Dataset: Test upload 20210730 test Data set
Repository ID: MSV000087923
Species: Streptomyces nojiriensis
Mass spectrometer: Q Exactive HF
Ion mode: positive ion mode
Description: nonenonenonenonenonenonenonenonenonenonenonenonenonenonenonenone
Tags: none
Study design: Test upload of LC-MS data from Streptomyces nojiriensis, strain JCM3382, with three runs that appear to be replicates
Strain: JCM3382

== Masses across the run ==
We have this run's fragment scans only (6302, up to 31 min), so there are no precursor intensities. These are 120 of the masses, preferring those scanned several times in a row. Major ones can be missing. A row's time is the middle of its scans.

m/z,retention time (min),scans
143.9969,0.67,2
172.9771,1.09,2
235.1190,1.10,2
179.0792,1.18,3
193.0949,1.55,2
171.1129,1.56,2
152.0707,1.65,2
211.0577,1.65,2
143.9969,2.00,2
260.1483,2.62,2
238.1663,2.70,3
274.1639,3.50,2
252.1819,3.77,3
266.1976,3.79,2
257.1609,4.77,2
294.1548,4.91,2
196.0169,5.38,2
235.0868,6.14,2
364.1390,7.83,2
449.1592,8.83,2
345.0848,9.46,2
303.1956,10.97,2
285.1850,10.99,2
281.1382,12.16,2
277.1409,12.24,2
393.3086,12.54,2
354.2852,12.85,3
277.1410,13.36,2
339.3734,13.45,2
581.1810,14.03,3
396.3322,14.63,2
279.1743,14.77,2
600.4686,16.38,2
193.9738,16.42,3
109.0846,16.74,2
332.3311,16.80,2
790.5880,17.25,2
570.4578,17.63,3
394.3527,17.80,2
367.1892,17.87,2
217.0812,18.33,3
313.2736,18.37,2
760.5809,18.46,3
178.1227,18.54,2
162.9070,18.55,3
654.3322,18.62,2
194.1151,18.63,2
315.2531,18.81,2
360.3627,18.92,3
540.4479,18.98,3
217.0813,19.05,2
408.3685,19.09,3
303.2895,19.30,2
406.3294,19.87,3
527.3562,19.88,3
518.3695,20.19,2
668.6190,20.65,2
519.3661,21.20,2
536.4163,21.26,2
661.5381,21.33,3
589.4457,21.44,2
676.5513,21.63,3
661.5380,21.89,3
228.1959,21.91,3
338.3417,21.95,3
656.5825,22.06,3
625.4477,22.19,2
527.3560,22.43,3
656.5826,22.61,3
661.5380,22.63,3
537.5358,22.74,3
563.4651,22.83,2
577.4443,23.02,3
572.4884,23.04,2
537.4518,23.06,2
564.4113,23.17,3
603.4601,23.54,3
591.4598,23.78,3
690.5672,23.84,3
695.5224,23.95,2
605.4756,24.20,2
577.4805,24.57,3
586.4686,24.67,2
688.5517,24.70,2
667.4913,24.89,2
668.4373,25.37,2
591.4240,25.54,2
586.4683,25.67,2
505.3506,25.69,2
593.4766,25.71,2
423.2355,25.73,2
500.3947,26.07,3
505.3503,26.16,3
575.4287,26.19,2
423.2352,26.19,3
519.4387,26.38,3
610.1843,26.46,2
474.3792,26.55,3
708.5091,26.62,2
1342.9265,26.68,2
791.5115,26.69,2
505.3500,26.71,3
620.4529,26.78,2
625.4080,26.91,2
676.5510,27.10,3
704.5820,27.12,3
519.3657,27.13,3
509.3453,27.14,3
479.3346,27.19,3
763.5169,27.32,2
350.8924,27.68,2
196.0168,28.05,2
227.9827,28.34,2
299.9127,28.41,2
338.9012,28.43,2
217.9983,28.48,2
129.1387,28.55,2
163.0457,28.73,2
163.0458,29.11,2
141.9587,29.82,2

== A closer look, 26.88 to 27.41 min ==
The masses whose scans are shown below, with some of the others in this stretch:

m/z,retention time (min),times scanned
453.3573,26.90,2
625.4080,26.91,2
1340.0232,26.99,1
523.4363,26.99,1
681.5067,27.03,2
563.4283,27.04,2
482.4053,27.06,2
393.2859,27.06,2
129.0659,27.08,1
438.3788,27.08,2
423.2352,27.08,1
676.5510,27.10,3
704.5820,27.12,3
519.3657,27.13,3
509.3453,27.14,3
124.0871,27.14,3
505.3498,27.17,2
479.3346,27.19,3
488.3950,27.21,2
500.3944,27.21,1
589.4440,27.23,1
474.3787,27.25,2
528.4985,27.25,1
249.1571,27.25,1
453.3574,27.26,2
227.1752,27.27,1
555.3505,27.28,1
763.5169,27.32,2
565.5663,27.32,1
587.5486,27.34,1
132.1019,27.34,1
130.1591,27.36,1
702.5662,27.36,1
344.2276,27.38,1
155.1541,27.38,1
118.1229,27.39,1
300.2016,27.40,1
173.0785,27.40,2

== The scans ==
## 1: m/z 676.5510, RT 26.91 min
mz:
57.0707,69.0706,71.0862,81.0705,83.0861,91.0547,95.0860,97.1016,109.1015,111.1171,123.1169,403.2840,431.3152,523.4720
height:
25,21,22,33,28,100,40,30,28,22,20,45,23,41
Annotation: C41H74NO6+; most likely C41H70O6 as [M+NH4]+. No structure assigned. Confidence 0.99. Likely class: Glycerolipids.
Annotated peaks:
  57.0707 = C4H9+
  69.0706 = C5H9+
  71.0862 = C5H11+
  81.0705 = C6H9+
  83.0861 = C6H11+
  91.0547 = C7H7+
  95.0860 = C7H11+
  97.1016 = C7H13+
  109.1015 = C8H13+
  111.1171 = C8H15+
  123.1169 = C9H15+
  403.2840 = C25H39O4+
  523.4720 = C33H63O4+

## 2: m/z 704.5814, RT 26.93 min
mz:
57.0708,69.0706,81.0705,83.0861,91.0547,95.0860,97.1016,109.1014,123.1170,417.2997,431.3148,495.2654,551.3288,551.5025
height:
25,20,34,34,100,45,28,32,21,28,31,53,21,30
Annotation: C43H78NO6+; most likely C43H74O6 as [M+NH4]+. No structure assigned. Confidence 0.91.
Annotated peaks:
  57.0708 = C4H9+
  69.0706 = C5H9+
  81.0705 = C6H9+
  83.0861 = C6H11+
  91.0547 = C7H7+
  95.0860 = C7H11+
  97.1016 = C7H13+
  109.1014 = C8H13+
  123.1170 = C9H15+
  417.2997 = C26H41O4+
Structure candidates for C43H74O6 [M+NH4]+, most likely first:
  CCCCCCCCCCCCCCCC(=O)OCC(COC(=O)CCCCCCCCCCCCCCC)OC(=O)Cc1ccccc1 0.29
  CCCCCCCCCCCCCCCC(=O)OCC(COC(=O)Cc1ccccc1)OC(=O)CCCCCCCCCCCCCCC (in silico) 0.09
  other 0.62

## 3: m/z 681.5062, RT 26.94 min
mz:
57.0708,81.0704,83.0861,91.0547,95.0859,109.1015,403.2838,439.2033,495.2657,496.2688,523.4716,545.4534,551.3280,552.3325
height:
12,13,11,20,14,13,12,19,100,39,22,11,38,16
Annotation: Appears at about the same time as scan 1, and together they fit one molecule, C41H70O6, as [M+NH4]+ there and [M+Na]+ here. The ion is then C41H70NaO6+.

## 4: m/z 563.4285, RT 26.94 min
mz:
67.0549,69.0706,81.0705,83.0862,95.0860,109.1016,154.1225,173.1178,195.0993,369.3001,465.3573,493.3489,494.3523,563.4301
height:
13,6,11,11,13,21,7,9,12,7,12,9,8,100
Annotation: Low-mass fragments fit 173.1178 C9H17O3+, 154.1225 C9H16NO+, 109.1016 C8H13+, 95.0860 C7H11+, 81.0705 C6H9+. No formula scored well. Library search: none.

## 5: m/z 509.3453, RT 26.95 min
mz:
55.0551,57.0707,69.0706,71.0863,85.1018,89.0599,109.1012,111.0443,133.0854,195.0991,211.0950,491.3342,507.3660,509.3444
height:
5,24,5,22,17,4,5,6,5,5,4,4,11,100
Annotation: Low-mass fragments fit 111.0443 C6H7O2+, 109.1012 C8H13+, 89.0599 C4H9O2+, 85.1018 C6H13+. No formula scored well. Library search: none.

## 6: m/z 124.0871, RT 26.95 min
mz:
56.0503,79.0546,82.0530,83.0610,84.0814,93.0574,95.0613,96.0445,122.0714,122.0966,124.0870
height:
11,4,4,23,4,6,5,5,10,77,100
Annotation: C6H10N3+; most likely C6H9N3 as [M+H]+. No structure assigned.

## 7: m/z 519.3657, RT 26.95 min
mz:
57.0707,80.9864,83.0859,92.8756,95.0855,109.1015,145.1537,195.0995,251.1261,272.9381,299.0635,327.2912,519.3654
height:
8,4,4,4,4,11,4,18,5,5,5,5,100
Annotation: Best ion formula, uncertain: C29H52NaO6+.
Annotated peaks:
  57.0707 = C4H9+
  83.0859 = C6H11+
  95.0855 = C7H11+
  109.1015 = C8H13+
  195.0995 = C9H16NaO3+
  251.1261 = C12H20NaO4+
  519.3654 = C29H52NaO6+ (precursor)

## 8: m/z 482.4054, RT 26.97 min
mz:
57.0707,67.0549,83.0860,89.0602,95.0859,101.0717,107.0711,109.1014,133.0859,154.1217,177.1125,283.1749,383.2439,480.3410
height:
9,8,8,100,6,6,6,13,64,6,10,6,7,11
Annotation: [M+NH4]+ of C25H52O7; a weak lead is CCCCCCCCCCCCCOCCOCCOCCOCCOCCOCCO or something close to it. Confidence 0.51. Likely class: Organooxygen compounds.
Annotated peaks:
  57.0707 = C4H9+
  67.0549 = C5H7+
  83.0860 = C6H11+
  95.0859 = C7H11+
  107.0711 = C4H11O3+
  109.1014 = C8H13+
  283.1749 = C12H27O7+
Structure candidates for C25H52O7 [M+NH4]+, most likely first:
  CCCCCCCCCCCCCOCCOCCOCCOCCOCCOCCO 0.30
  CC(C)CCCCCCCCCCOCCOCCOCCOCCOCCOCCO 0.04
  other 0.66

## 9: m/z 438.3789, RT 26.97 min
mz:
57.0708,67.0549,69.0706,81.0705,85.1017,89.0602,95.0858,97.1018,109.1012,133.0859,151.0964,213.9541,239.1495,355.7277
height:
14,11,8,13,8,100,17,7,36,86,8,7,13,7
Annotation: C23H52NO6+; most likely C23H48O6 as [M+NH4]+. No structure assigned. Confidence 0.81. Likely class: Organooxygen compounds.
Annotated peaks:
  57.0708 = C4H9+
  67.0549 = C5H7+
  69.0706 = C5H9+
  81.0705 = C6H9+
  85.1017 = C6H13+
  95.0858 = C7H11+
  97.1018 = C7H13+
  109.1012 = C8H13+
  151.0964 = C6H15O4+
  239.1495 = C10H23O6+
Structure candidates for C23H48O6 [M+NH4]+, most likely first:
  2-[2-[2-[2-(2-tridecoxyethoxy)ethoxy]ethoxy]ethoxy]ethanol, CCCCCCCCCCCCCOCCOCCOCCOCCOCCO 0.13
  CCCCCCCCCCCC(C)OCCOCCOCCOCCOCCO (in silico) 0.08
  CCCCCCCC(CCCCC)OCCOCCOCCOCCOCCO 0.03
  other 0.76

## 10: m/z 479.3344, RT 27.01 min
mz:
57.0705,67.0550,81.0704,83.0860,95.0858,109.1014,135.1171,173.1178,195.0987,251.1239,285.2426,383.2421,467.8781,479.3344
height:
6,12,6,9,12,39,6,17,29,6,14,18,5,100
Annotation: Low-mass fragments fit 173.1178 C9H17O3+, 135.1171 C10H15+, 109.1014 C8H13+, 95.0858 C7H11+, 83.0860 C6H11+, 81.0704 C6H9+. No formula scored well. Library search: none.

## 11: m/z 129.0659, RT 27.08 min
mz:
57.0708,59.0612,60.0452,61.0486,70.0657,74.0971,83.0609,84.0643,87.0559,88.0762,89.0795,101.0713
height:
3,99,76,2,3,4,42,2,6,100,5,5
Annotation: The ion is C5H9N2O2+. Confidence 0.99.
Annotated peaks:
  59.0612 = C2H7N2+ (loss of C3H2O2)
  60.0452 = C2H6NO+ (loss of C3H3NO)
  83.0609 = C4H7N2+ (loss of CH2O2)
  87.0559 = C3H7N2O+ (loss of C2H2O)
  101.0713 = C4H9N2O+ (loss of CO)

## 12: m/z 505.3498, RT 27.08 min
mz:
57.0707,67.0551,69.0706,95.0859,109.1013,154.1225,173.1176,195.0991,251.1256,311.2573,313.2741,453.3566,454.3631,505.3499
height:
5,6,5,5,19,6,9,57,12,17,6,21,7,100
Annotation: Low-mass fragments fit 173.1176 C9H17O3+, 109.1013 C8H13+, 95.0859 C7H11+. No formula scored well. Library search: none.

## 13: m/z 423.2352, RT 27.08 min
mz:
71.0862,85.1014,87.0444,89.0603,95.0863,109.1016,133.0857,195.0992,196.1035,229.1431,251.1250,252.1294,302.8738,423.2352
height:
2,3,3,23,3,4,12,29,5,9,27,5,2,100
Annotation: Best ion formula, uncertain: C21H36NaO7+. The call may need more than this one scan. Confidence 0.59.
Annotated peaks:
  71.0862 = C5H11+
  85.1014 = C6H13+
  87.0444 = C4H7O2+
  89.0603 = C4H9O2+
  95.0863 = C7H11+
  109.1016 = C8H13+
  133.0857 = C6H13O3+
  195.0992 = C9H16NaO3+
  229.1431 = C12H21O4+
  251.1250 = C12H20NaO4+
  423.2352 = C21H36NaO7+ (precursor)

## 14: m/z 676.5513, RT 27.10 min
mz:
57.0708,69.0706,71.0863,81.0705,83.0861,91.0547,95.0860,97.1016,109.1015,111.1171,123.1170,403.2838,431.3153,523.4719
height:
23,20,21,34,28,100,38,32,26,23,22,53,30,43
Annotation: C41H74NO6+; most likely C41H70O6 as [M+NH4]+. No structure assigned. Confidence 0.99. Likely class: Glycerolipids.
Annotated peaks:
  57.0708 = C4H9+
  69.0706 = C5H9+
  71.0863 = C5H11+
  81.0705 = C6H9+
  83.0861 = C6H11+
  91.0547 = C7H7+
  95.0860 = C7H11+
  97.1016 = C7H13+
  109.1015 = C8H13+
  111.1171 = C8H15+
  123.1170 = C9H15+
  431.3153 = C27H43O4+
  523.4719 = C33H63O4+

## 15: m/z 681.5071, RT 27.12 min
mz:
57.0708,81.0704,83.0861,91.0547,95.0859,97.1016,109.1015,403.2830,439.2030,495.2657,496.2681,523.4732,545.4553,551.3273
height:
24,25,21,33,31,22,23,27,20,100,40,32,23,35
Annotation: This mass peaks at the same time as that of scan 1, and together they fit one molecule, C41H70O6, as [M+NH4]+ there and [M+Na]+ here. The ion is then C41H70NaO6+.
Annotated peaks:
  57.0708 = C4H9+
  81.0704 = C6H9+
  83.0861 = C6H11+
  91.0547 = C7H7+
  95.0859 = C7H11+
  97.1016 = C7H13+
  109.1015 = C8H13+
  403.2830 = C23H40NaO4+
  523.4732 = C33H63O4+
  545.4553 = C33H62NaO4+

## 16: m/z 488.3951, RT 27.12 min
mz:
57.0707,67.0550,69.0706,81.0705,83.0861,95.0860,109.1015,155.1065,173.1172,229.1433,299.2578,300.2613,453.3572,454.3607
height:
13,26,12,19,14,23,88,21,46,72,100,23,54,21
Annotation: Best ion formula, uncertain: C27H54NO6+.
Annotated peaks:
  57.0707 = C4H9+
  67.0550 = C5H7+
  69.0706 = C5H9+
  81.0705 = C6H9+
  83.0861 = C6H11+
  95.0860 = C7H11+
  109.1015 = C8H13+
  155.1065 = C9H15O2+
  173.1172 = C9H17O3+
  229.1433 = C12H21O4+
  299.2578 = C18H35O3+
  453.3572 = C27H49O5+ (loss of H2O + NH3)

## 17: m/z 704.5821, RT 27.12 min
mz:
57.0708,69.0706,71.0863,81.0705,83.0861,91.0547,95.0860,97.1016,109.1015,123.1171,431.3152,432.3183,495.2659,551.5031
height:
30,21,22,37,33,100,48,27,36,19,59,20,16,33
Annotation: C43H78NO6+; most likely C43H74O6 as [M+NH4]+. No structure assigned. Confidence 0.93.
Annotated peaks:
  57.0708 = C4H9+
  69.0706 = C5H9+
  71.0863 = C5H11+
  81.0705 = C6H9+
  83.0861 = C6H11+
  91.0547 = C7H7+
  95.0860 = C7H11+
  97.1016 = C7H13+
  109.1015 = C8H13+
  123.1171 = C9H15+
  551.5031 = C35H67O4+
Structure candidates for C43H74O6 [M+NH4]+, most likely first:
  CCCCCCCCCCCCCCCC(=O)OCC(COC(=O)CCCCCCCCCCCCCCC)OC(=O)Cc1ccccc1 0.29
  CCCCCCCCCCCCCCCC(=O)OCC(COC(=O)Cc1ccccc1)OC(=O)CCCCCCCCCCCCCCC (in silico) 0.09
  other 0.62

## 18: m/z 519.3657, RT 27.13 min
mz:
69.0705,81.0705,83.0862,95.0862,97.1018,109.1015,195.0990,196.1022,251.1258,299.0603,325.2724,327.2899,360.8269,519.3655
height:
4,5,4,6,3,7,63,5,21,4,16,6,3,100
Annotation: Best ion formula, uncertain: C29H52NaO6+.
Annotated peaks:
  69.0705 = C5H9+
  81.0705 = C6H9+
  83.0862 = C6H11+
  95.0862 = C7H11+
  97.1018 = C7H13+
  109.1015 = C8H13+
  195.0990 = C9H16NaO3+
  251.1258 = C12H20NaO4+
  325.2724 = C18H38NaO3+
  327.2899 = C20H39O3+
  519.3655 = C29H52NaO6+ (precursor)

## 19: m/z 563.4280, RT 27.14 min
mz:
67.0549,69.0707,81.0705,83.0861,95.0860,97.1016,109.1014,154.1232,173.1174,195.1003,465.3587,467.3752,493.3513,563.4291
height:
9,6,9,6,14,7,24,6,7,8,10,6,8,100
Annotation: Low-mass fragments fit 173.1174 C9H17O3+, 154.1232 C9H16NO+, 109.1014 C8H13+, 97.1016 C7H13+, 95.0860 C7H11+, 83.0861 C6H11+, 81.0705 C6H9+. No formula scored well. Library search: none.

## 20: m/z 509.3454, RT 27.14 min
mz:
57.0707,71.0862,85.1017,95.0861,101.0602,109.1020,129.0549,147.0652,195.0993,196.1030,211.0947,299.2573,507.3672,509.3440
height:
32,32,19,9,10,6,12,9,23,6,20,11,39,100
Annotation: Low-mass fragments fit 147.0652 C6H11O4+, 129.0549 C6H9O3+, 101.0602 C5H9O2+, 95.0861 C7H11+, 85.1017 C6H13+. No formula scored well. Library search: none.

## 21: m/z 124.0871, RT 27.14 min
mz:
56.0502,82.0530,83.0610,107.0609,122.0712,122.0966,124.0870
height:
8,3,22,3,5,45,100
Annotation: The ion is C6H10N3+.

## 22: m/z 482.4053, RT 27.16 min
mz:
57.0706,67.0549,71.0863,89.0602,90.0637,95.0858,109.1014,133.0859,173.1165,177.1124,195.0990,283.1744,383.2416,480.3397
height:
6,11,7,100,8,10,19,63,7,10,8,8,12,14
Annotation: C25H56NO7+; most likely C25H52O7 as [M+NH4]+. No structure assigned. Confidence 0.89. Likely class: Organooxygen compounds.
Annotated peaks:
  57.0706 = C4H9+
  67.0549 = C5H7+
  71.0863 = C5H11+
  95.0858 = C7H11+
  109.1014 = C8H13+
Structure candidates for C25H52O7 [M+NH4]+, most likely first:
  CCCCCCCCCCCCCOCCOCCOCCOCCOCCOCCO 0.26
  other 0.74

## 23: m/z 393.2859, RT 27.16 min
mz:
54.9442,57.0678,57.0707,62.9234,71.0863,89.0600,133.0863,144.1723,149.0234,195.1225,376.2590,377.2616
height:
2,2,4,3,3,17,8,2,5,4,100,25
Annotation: Best ion formula, uncertain: C21H37N4O3+.

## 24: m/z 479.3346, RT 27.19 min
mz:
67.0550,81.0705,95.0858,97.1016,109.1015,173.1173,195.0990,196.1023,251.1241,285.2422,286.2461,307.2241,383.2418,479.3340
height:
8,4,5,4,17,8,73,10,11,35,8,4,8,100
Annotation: C26H48NaO6+; most likely C26H48O6 as [M+Na]+. No structure assigned. Confidence 0.96. Likely class: Glycerolipids.
Annotated peaks:
  67.0550 = C5H7+
  81.0705 = C6H9+
  95.0858 = C7H11+
  97.1016 = C7H13+
  109.1015 = C8H13+
  173.1173 = C9H17O3+
  195.0990 = C9H16NaO3+
  285.2422 = C17H33O3+
  307.2241 = C17H32NaO3+
  383.2418 = C19H36NaO6+ (loss of C7H12)
  479.3340 = C26H48NaO6+ (precursor)

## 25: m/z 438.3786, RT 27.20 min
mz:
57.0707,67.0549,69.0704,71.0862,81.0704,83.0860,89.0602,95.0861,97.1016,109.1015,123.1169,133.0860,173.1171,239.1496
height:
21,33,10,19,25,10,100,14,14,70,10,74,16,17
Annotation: Best ion formula, uncertain: C23H52NO6+. The call may need more than this one scan. Confidence 0.62.
Annotated peaks:
  57.0707 = C4H9+
  67.0549 = C5H7+
  69.0704 = C5H9+
  71.0862 = C5H11+
  81.0704 = C6H9+
  83.0860 = C6H11+
  95.0861 = C7H11+
  97.1016 = C7H13+
  109.1015 = C8H13+
  123.1169 = C9H15+
  173.1171 = C9H17O3+
  239.1496 = C10H23O6+
Structure candidates for C23H48O6 [M+NH4]+, most likely first:
  2-[2-[2-[2-(2-tridecoxyethoxy)ethoxy]ethoxy]ethoxy]ethanol, CCCCCCCCCCCCCOCCOCCOCCOCCOCCO 0.10
  CCCCCCCCCCCC(C)OCCOCCOCCOCCOCCO (in silico) 0.06
  other 0.84

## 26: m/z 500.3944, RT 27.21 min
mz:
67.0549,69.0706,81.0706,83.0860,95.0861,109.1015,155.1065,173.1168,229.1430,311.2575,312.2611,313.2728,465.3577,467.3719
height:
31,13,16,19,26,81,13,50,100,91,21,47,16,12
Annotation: C28H54NO6+; most likely C28H50O6 as [M+NH4]+. No structure assigned. Confidence 0.94. Likely class: Glycerolipids.
Annotated peaks:
  67.0549 = C5H7+
  69.0706 = C5H9+
  81.0706 = C6H9+
  83.0860 = C6H11+
  95.0861 = C7H11+
  109.1015 = C8H13+
  155.1065 = C9H15O2+
  173.1168 = C9H17O3+
  229.1430 = C12H21O4+
  465.3577 = C28H49O5+ (loss of H2O + NH3)

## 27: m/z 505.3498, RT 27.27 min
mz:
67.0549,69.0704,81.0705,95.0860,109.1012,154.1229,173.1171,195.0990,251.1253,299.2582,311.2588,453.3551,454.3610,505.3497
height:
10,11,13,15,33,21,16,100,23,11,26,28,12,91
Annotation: Elutes with scan 26, and the two masses fit one molecule, C28H50O6, as [M+NH4]+ there and [M+Na]+ here. So this ion is probably C28H50NaO6+.
Annotated peaks:
  67.0549 = C5H7+
  69.0704 = C5H9+
  81.0705 = C6H9+
  95.0860 = C7H11+
  109.1012 = C8H13+
  173.1171 = C9H17O3+
  195.0990 = C9H16NaO3+
  251.1253 = C12H20NaO4+
  299.2582 = C18H35O3+
  311.2588 = C19H35O3+
  505.3497 = C28H50NaO6+ (precursor)

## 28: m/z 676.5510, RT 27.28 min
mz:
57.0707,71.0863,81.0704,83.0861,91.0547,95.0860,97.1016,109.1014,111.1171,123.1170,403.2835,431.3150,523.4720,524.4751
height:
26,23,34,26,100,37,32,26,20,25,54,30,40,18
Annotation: C41H74NO6+; most likely C41H70O6 as [M+NH4]+. No structure assigned. Confidence 0.99.
Annotated peaks:
  57.0707 = C4H9+
  71.0863 = C5H11+
  81.0704 = C6H9+
  83.0861 = C6H11+
  91.0547 = C7H7+
  95.0860 = C7H11+
  97.1016 = C7H13+
  109.1014 = C8H13+
  111.1171 = C8H15+
  123.1170 = C9H15+
  523.4720 = C33H63O4+

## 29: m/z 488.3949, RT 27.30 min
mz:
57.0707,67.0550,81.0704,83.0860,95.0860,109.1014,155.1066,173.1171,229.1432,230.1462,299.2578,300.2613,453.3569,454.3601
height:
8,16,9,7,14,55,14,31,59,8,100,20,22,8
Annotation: Best ion formula, uncertain: C27H54NO6+.
Annotated peaks:
  57.0707 = C4H9+
  67.0550 = C5H7+
  81.0704 = C6H9+
  83.0860 = C6H11+
  95.0860 = C7H11+
  109.1014 = C8H13+
  155.1066 = C9H15O2+
  173.1171 = C9H17O3+
  229.1432 = C12H21O4+
  299.2578 = C18H35O3+

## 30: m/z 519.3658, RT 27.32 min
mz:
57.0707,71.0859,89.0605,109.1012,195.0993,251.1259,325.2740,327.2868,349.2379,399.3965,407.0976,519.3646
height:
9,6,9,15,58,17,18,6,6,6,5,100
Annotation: Best ion formula, uncertain: C29H52NaO6+.
Annotated peaks:
  57.0707 = C4H9+
  71.0859 = C5H11+
  109.1012 = C8H13+
  195.0993 = C9H16NaO3+
  251.1259 = C12H20NaO4+
  325.2740 = C20H37O3+
  349.2379 = C21H33O4+
  519.3646 = C29H52NaO6+ (precursor)

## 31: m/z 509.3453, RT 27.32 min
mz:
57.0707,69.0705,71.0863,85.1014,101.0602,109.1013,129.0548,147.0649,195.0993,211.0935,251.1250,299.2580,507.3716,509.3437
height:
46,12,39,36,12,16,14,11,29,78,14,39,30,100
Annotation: Low-mass fragments fit 129.0548 C6H9O3+, 109.1013 C8H13+, 101.0602 C5H9O2+, 85.1014 C6H13+, 69.0705 C5H9+. No formula scored well. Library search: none.

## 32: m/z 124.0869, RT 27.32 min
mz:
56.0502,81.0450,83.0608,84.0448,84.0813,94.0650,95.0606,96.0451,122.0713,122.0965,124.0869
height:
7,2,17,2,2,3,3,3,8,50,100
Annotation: The ion is C6H10N3+.

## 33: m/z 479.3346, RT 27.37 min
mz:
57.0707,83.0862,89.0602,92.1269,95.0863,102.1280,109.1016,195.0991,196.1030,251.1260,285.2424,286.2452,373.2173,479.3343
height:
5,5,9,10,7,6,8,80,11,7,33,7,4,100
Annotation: C26H48NaO6+; most likely C26H48O6 as [M+Na]+. No structure assigned. Confidence 0.94.
Annotated peaks:
  57.0707 = C4H9+
  83.0862 = C6H11+
  95.0863 = C7H11+
  109.1016 = C8H13+
  195.0991 = C9H16NaO3+
  251.1260 = C12H20NaO4+
  285.2424 = C17H33O3+
  479.3343 = C26H48NaO6+ (precursor)

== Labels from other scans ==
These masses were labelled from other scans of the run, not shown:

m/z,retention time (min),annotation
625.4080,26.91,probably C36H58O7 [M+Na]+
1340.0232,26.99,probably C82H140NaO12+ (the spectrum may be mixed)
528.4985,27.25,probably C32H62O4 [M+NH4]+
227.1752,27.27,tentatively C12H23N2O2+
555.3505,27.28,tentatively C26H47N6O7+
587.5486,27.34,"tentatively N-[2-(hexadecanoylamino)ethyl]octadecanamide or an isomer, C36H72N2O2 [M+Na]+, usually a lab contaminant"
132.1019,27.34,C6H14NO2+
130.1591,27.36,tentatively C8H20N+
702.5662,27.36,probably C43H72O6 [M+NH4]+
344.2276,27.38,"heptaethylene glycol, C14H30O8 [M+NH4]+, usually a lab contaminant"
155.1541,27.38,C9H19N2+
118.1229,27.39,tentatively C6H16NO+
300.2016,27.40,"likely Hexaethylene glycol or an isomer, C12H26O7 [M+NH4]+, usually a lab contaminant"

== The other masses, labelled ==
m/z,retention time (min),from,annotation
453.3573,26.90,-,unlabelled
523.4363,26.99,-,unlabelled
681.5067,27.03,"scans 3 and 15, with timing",probably [M+Na]+ of the molecule that gives 676.5510 (C41H70O6)
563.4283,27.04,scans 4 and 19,unlabelled
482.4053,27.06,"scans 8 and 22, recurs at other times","tentatively CCCCCCCCCCCCCOCCOCCOCCOCCOCCOCCO or an isomer, C25H52O7 [M+NH4]+, usually a lab contaminant (perhaps background, or a peak's tail)"
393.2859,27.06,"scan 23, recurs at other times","tentatively C21H37N4O3+ (perhaps background, or a peak's tail)"
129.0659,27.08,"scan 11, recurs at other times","C5H9N2O2+ (perhaps background, or a peak's tail)"
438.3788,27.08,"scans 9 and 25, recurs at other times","probably C23H48O6 [M+NH4]+ (perhaps background, or a peak's tail)"
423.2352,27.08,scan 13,tentatively C21H36NaO7+
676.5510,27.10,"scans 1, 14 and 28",probably C41H70O6 [M+NH4]+
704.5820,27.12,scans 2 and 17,probably C43H74O6 [M+NH4]+
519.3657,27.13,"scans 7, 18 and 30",tentatively C29H52NaO6+
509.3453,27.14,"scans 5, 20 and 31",unlabelled
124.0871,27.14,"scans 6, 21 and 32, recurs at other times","probably C6H9N3 [M+H]+ (perhaps background, or a peak's tail)"
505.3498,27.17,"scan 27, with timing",probably [M+Na]+ of the molecule that gives 500.3944 (C28H50O6)
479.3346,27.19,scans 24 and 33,probably C26H48O6 [M+Na]+
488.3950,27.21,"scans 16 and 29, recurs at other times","tentatively C27H54NO6+ (perhaps background, or a peak's tail)"
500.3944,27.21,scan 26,probably C28H50O6 [M+NH4]+
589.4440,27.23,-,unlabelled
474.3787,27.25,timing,probably [M+NH4]+ of the molecule that gives 479.3346 (C26H48O6)
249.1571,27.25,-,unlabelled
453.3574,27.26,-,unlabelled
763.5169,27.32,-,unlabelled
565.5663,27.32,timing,"probably [M+H]+ of the molecule that gives 587.5486 (tentatively N-[2-(hexadecanoylamino)ethyl]octadecanamide or an isomer), usually a lab contaminant"
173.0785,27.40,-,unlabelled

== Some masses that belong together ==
- At 27.10 min, 2 masses probably come from one molecule, C41H70O6: 676.5510 [M+NH4]+ and 681.5067 [M+Na]+.
- At 27.19 min, 2 masses probably come from one molecule, C26H48O6: 479.3346 [M+Na]+ and 474.3787 [M+NH4]+.
- At 27.21 min, 2 masses probably come from one molecule, C28H50O6: 500.3944 [M+NH4]+ and 505.3498 [M+Na]+.
- At 27.34 min, 2 masses probably come from one molecule, tentatively N-[2-(hexadecanoylamino)ethyl]octadecanamide or an isomer (C36H72N2O2), usually a lab contaminant: 587.5486 [M+Na]+ and 565.5663 [M+H]+.